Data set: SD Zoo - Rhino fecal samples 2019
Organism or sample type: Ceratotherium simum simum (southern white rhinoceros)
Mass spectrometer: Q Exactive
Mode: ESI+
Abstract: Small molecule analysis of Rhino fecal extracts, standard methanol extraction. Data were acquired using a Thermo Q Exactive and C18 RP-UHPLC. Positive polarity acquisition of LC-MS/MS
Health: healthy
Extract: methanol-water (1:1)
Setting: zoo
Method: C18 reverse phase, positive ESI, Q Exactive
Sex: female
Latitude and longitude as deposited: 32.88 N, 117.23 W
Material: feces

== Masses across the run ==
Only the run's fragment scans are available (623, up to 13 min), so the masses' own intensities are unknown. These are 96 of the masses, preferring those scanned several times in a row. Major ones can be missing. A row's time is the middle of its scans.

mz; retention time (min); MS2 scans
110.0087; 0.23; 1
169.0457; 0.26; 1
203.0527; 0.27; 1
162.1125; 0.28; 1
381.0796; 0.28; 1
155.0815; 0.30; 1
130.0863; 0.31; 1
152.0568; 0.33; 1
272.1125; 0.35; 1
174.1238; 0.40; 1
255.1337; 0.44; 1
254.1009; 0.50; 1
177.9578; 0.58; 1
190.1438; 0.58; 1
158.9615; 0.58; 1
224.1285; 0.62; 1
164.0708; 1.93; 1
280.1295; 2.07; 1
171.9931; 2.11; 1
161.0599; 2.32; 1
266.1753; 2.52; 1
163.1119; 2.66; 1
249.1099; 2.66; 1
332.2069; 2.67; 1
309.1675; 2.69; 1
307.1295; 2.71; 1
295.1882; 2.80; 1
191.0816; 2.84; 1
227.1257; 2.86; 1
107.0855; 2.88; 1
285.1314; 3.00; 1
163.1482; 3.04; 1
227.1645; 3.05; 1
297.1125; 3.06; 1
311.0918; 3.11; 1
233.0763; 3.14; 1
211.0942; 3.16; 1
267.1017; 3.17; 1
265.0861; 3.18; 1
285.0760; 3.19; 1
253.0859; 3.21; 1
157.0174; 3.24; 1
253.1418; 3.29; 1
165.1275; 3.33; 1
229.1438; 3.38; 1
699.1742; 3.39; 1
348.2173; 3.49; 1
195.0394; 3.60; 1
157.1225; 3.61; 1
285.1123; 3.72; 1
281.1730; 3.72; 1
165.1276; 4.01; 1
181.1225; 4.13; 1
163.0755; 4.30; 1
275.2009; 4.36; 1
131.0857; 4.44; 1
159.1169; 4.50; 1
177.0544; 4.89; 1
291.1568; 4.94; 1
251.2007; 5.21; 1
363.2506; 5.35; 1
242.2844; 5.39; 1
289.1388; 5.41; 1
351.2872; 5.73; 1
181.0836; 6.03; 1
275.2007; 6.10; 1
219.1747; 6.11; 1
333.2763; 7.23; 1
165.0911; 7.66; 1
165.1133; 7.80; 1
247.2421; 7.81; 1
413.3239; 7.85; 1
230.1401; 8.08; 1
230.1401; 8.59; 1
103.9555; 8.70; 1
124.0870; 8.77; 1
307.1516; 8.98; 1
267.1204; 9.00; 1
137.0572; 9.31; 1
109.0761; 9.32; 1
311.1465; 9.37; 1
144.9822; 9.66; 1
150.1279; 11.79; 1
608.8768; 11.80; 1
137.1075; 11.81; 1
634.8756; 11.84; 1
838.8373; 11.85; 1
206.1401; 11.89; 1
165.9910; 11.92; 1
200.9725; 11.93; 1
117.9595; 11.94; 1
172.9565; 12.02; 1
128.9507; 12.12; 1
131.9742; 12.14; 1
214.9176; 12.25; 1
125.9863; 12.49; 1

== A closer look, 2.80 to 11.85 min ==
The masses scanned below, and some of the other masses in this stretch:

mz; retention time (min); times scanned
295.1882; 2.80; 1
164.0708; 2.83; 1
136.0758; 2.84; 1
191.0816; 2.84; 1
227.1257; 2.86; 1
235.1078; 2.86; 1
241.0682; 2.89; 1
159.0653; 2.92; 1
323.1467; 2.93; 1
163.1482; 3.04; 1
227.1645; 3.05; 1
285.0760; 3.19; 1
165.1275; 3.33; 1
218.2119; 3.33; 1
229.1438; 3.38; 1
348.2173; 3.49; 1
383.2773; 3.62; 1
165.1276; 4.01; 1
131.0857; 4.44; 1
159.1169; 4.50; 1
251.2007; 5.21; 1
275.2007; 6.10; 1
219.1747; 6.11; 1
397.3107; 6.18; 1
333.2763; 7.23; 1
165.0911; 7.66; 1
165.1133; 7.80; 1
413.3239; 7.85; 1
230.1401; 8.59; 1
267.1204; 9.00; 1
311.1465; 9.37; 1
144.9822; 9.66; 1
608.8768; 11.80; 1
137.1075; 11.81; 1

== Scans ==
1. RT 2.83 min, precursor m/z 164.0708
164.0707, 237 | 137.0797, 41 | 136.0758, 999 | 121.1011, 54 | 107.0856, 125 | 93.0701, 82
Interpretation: Composition C9H10NO2+; not identified further. A better scan would help confirm this.
Candidates for C9H11NO3 [M+H-H2O]+, with the chance of each:
  13% Tyrosine, NC(Cc1ccc(O)cc1)C(=O)O
  5% 2-(2-imino-6-oxocyclohexylidene)propanoic acid, CC(C(=O)O)=C1C(=N)CCCC1=O
  4% CC(=O)c1c(CO)cnc(C)c1O
  3% 3-Hydroxyphenylalanine, NC(Cc1cccc(O)c1)C(=O)O
  75% none of these
Assigned peaks:
  164.0707 = C9H10NO2+ precursor
  136.0758 = C8H10NO+ (loss of CO)
  93.0701 = C7H9+ (loss of C2HNO2)

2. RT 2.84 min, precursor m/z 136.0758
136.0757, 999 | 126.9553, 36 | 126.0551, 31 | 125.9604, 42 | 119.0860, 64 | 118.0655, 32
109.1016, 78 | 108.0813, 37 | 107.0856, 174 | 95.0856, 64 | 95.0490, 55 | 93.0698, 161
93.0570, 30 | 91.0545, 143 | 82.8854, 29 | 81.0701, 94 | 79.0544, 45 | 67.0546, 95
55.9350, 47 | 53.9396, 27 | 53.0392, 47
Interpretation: Composition C8H10NO+; not identified further.
Assigned peaks:
  136.0757 = C8H10NO+ precursor
  118.0655 = C8H8N+ (loss of H2O)
  108.0813 = C7H10N+ (loss of CO)
  95.0490 = C6H7O+ (loss of C2H3N)
  93.0698 = C7H9+ (loss of HNCO)
  91.0545 = C7H7+ (loss of CH3NO)
  81.0701 = C6H9+ (loss of C2HNO)
  79.0544 = C6H7+ (loss of C2H3NO)
  67.0546 = C5H7+ (loss of C3H3NO)
  53.0392 = C4H5+ (loss of C4H5NO)

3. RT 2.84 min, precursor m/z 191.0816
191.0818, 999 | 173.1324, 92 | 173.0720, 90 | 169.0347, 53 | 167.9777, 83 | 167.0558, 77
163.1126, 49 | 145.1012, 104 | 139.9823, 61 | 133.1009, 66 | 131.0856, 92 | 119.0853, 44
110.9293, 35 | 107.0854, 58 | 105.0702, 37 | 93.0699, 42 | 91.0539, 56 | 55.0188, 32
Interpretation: Best ion formula, uncertain: C10H11N2O2+. Possibly formed in the source.

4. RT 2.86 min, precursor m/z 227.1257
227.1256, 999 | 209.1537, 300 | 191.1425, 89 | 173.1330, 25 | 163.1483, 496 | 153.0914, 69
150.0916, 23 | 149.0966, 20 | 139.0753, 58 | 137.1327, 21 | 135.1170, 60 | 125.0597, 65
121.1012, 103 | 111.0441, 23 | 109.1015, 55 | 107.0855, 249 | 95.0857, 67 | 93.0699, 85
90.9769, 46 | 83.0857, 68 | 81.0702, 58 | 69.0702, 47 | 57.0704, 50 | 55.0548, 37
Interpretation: Best ion formula, uncertain: C10H20NaO4+. This spectrum alone may not be enough to confirm it.
Assigned peaks:
  227.1256 = C10H20NaO4+ precursor
  153.0914 = C9H13O2+
  149.0966 = C10H13O+
  139.0753 = C8H11O2+
  135.1170 = C10H15+
  125.0597 = C7H9O2+
  121.1012 = C9H13+
  111.0441 = C6H7O2+
  109.1015 = C8H13+
  107.0855 = C8H11+
  95.0857 = C7H11+
  93.0699 = C7H9+
  83.0857 = C6H11+
  81.0702 = C6H9+
  69.0702 = C5H9+
  57.0704 = C4H9+
  55.0548 = C4H7+

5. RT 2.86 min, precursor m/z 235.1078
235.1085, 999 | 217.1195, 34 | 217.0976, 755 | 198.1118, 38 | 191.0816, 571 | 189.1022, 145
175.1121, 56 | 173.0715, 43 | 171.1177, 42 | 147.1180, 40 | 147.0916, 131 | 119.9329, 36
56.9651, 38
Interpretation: [M+H]+ of C12H14N2O3; best candidate, uncertain: 4-(2-hydroxyethyl)-6,7-dimethyl-1H-quinoxaline-2,3-dione, Cc1cc2[nH]c(=O)c(=O)n(CCO)c2cc1C.
Candidates for C12H14N2O3 [M+H]+, with the chance of each:
  54% 4-(2-hydroxyethyl)-6,7-dimethyl-1H-quinoxaline-2,3-dione, Cc1cc2[nH]c(=O)c(=O)n(CCO)c2cc1C
  46% none of these
Assigned peaks:
  235.1085 = C12H15N2O3+ precursor
  217.0976 = C12H13N2O2+ (loss of H2O)
  191.0816 = C10H11N2O2+ (loss of C2H4O)
  189.1022 = C11H13N2O+ (loss of CH2O2)
  173.0715 = C10H9N2O+ (loss of C2H6O2)
  147.1180 = C11H15+ (loss of CN2O3)
  147.0916 = C9H11N2+ (loss of C3H4O3)

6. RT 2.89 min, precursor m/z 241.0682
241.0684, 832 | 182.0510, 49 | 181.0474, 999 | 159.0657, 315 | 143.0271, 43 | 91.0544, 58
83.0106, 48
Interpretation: [M+Na]+ of C9H14O6, probably triacetin, CC(=O)OCC(COC(C)=O)OC(C)=O. Class: Glycerolipids.
Candidates for C9H14O6 [M+Na]+, with the chance of each:
  90% triacetin, CC(=O)OCC(COC(C)=O)OC(C)=O
  10% none of these
Assigned peaks:
  241.0684 = C9H14NaO6+ precursor
  181.0474 = C7H10NaO4+ (loss of C2H4O2)
  159.0657 = C7H11O4+ (loss of C2H3NaO2)
  91.0544 = C7H7+
  83.0106 = C2H4NaO2+

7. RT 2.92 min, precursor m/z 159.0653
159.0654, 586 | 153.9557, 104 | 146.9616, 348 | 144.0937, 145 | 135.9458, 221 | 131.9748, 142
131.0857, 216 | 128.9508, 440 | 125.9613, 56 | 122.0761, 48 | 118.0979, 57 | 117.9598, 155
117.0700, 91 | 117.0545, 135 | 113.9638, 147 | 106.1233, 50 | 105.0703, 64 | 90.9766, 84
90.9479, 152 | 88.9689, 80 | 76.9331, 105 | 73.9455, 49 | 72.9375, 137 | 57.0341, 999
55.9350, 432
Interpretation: Best ion formula, uncertain: C7H11O4+. Possibly formed in the source.

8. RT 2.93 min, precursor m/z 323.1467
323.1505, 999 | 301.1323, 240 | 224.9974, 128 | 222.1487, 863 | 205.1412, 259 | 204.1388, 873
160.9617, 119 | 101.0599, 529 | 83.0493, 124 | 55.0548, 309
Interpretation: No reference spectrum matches. No confident formula. Low-mass fragments fit 101.0599 C5H9O2+, 83.0493 C5H7O+, 55.0548 C4H7+.

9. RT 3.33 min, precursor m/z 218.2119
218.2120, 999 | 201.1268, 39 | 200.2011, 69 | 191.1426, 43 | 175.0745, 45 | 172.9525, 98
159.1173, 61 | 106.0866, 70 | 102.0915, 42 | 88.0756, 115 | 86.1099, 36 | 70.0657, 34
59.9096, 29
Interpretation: Composition C12H28NO2+; not identified further.
Assigned peaks:
  218.2120 = C12H28NO2+ precursor
  200.2011 = C12H26NO+ (loss of H2O)
  106.0866 = C4H12NO2+
  102.0915 = C5H12NO+
  88.0756 = C4H10NO+
  70.0657 = C4H8N+

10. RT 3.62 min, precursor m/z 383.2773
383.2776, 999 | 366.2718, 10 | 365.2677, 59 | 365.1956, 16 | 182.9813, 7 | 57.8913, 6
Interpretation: C20H40NaO5+; most likely C20H40O5 as [M+Na]+. No structure assigned.
Assigned peaks:
  383.2776 = C20H40NaO5+ precursor
  365.2677 = C20H38NaO4+ (loss of H2O)

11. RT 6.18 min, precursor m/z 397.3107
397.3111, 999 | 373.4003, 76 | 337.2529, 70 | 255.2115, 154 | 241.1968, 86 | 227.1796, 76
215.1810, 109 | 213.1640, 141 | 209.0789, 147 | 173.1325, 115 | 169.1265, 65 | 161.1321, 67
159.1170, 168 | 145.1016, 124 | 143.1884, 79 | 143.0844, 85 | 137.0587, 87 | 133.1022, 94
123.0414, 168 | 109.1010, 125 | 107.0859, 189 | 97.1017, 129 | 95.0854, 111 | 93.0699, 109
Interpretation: Composition C27H41O2+; not identified further. Class: Steroids and steroid derivatives.
Candidates, with the chance of each:
  13% Calcitetrol, C=C1C(=CC=C2CCCC3(C)C2CCC3C(C)CCC(O)C(C)(C)O)CC(O)CC1O as [M+H-2H2O]+
  4% C=C1C(=CC=C2CCCC3(C)C2CCC3C(C)CC#CC(C)(C)O)CCCC1O as [M+H]+
  4% C=C1CCC(O)CC1=CC=C1CCCC2(C)C1CCC2C(C)CC#CC(C)(C)O as [M+H]+
  3% 25-hydroxy-24-oxocalciol, C=C1CCC(O)CC1=CC=C1CCCC2(C)C1CCC2C(C)CCC(=O)C(C)(C)O as [M+H-H2O]+
  76% none of these
Assigned peaks:
  397.3111 = C27H41O2+ precursor
  337.2529 = C24H33O+ (loss of C3H8O)
  255.2115 = C19H27+
  227.1796 = C17H23+
  213.1640 = C16H21+
  173.1325 = C13H17+
  161.1321 = C12H17+
  159.1170 = C12H15+
  145.1016 = C11H13+
  133.1022 = C10H13+
  109.1010 = C8H13+
  107.0859 = C8H11+
  97.1017 = C7H13+
  95.0854 = C7H11+
  93.0699 = C7H9+

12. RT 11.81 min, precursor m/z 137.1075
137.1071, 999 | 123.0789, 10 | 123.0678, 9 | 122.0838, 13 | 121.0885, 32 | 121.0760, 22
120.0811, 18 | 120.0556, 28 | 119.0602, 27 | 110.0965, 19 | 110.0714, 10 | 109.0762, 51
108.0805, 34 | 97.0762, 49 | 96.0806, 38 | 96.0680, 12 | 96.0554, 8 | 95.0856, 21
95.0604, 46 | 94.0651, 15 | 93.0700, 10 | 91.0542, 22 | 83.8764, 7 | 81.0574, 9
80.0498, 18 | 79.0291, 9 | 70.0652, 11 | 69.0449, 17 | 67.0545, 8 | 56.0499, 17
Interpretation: Composition C8H13N2+; not identified further.
Assigned peaks:
  137.1071 = C8H13N2+ precursor
  122.0838 = C7H10N2+•
  121.0885 = C8H11N+•
  121.0760 = C7H9N2+ (loss of CH4)
  120.0811 = C8H10N+ (loss of NH3)
  110.0965 = C7H12N+ (loss of HCN)
  109.0762 = C6H9N2+ (loss of C2H4)
  108.0805 = C7H10N+ (loss of CH3N)
  97.0762 = C5H9N2+ (loss of C3H4)
  96.0806 = C6H10N+ (loss of C2H3N)
  95.0856 = C7H11+ (loss of CH2N2)
  95.0604 = C5H7N2+ (loss of C3H6)
  94.0651 = C6H8N+ (loss of C2H5N)
  93.0700 = C7H9+ (loss of CH4N2)
  91.0542 = C7H7+ (loss of CH6N2)
  80.0498 = C5H6N+ (loss of C3H7N)
  79.0291 = C4H3N2+ (loss of C4H10)
  70.0652 = C4H8N+ (loss of C4H5N)
  69.0449 = C3H5N2+ (loss of C5H8)
  67.0545 = C5H7+ (loss of C3H6N2)
  56.0499 = C3H6N+ (loss of C5H7N)

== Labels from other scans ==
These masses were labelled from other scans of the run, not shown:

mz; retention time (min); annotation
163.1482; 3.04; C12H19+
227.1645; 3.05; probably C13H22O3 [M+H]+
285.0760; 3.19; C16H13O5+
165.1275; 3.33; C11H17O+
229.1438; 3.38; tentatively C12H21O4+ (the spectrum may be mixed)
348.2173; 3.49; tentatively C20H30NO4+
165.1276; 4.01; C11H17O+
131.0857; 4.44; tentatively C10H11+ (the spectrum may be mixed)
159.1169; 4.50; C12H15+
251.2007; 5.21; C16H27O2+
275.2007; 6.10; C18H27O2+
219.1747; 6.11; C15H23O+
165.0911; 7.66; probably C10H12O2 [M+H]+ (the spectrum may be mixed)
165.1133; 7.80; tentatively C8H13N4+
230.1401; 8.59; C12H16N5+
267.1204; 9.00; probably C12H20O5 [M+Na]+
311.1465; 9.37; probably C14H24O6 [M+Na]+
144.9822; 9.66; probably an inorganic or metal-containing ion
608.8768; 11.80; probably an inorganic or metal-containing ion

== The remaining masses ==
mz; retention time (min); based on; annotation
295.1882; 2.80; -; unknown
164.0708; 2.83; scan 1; probably C9H10NO2+
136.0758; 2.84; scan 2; C8H10NO+
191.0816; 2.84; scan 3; tentatively C10H11N2O2+
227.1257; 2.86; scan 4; tentatively C10H20NaO4+
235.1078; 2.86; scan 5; tentatively 4-(2-hydroxyethyl)-6,7-dimethyl-1H-quinoxaline-2,3-dione, C12H14N2O3 [M+H]+
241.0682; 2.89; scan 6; likely triacetin, C9H14O6 [M+Na]+
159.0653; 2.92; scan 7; tentatively C7H11O4+
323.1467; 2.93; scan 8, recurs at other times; unknown (perhaps background, or a peak's tail)
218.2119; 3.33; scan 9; C12H28NO2+
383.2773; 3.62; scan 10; probably C20H40O5 [M+Na]+
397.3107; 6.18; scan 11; C27H41O2+
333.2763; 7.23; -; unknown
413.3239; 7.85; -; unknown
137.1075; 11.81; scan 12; C8H13N2+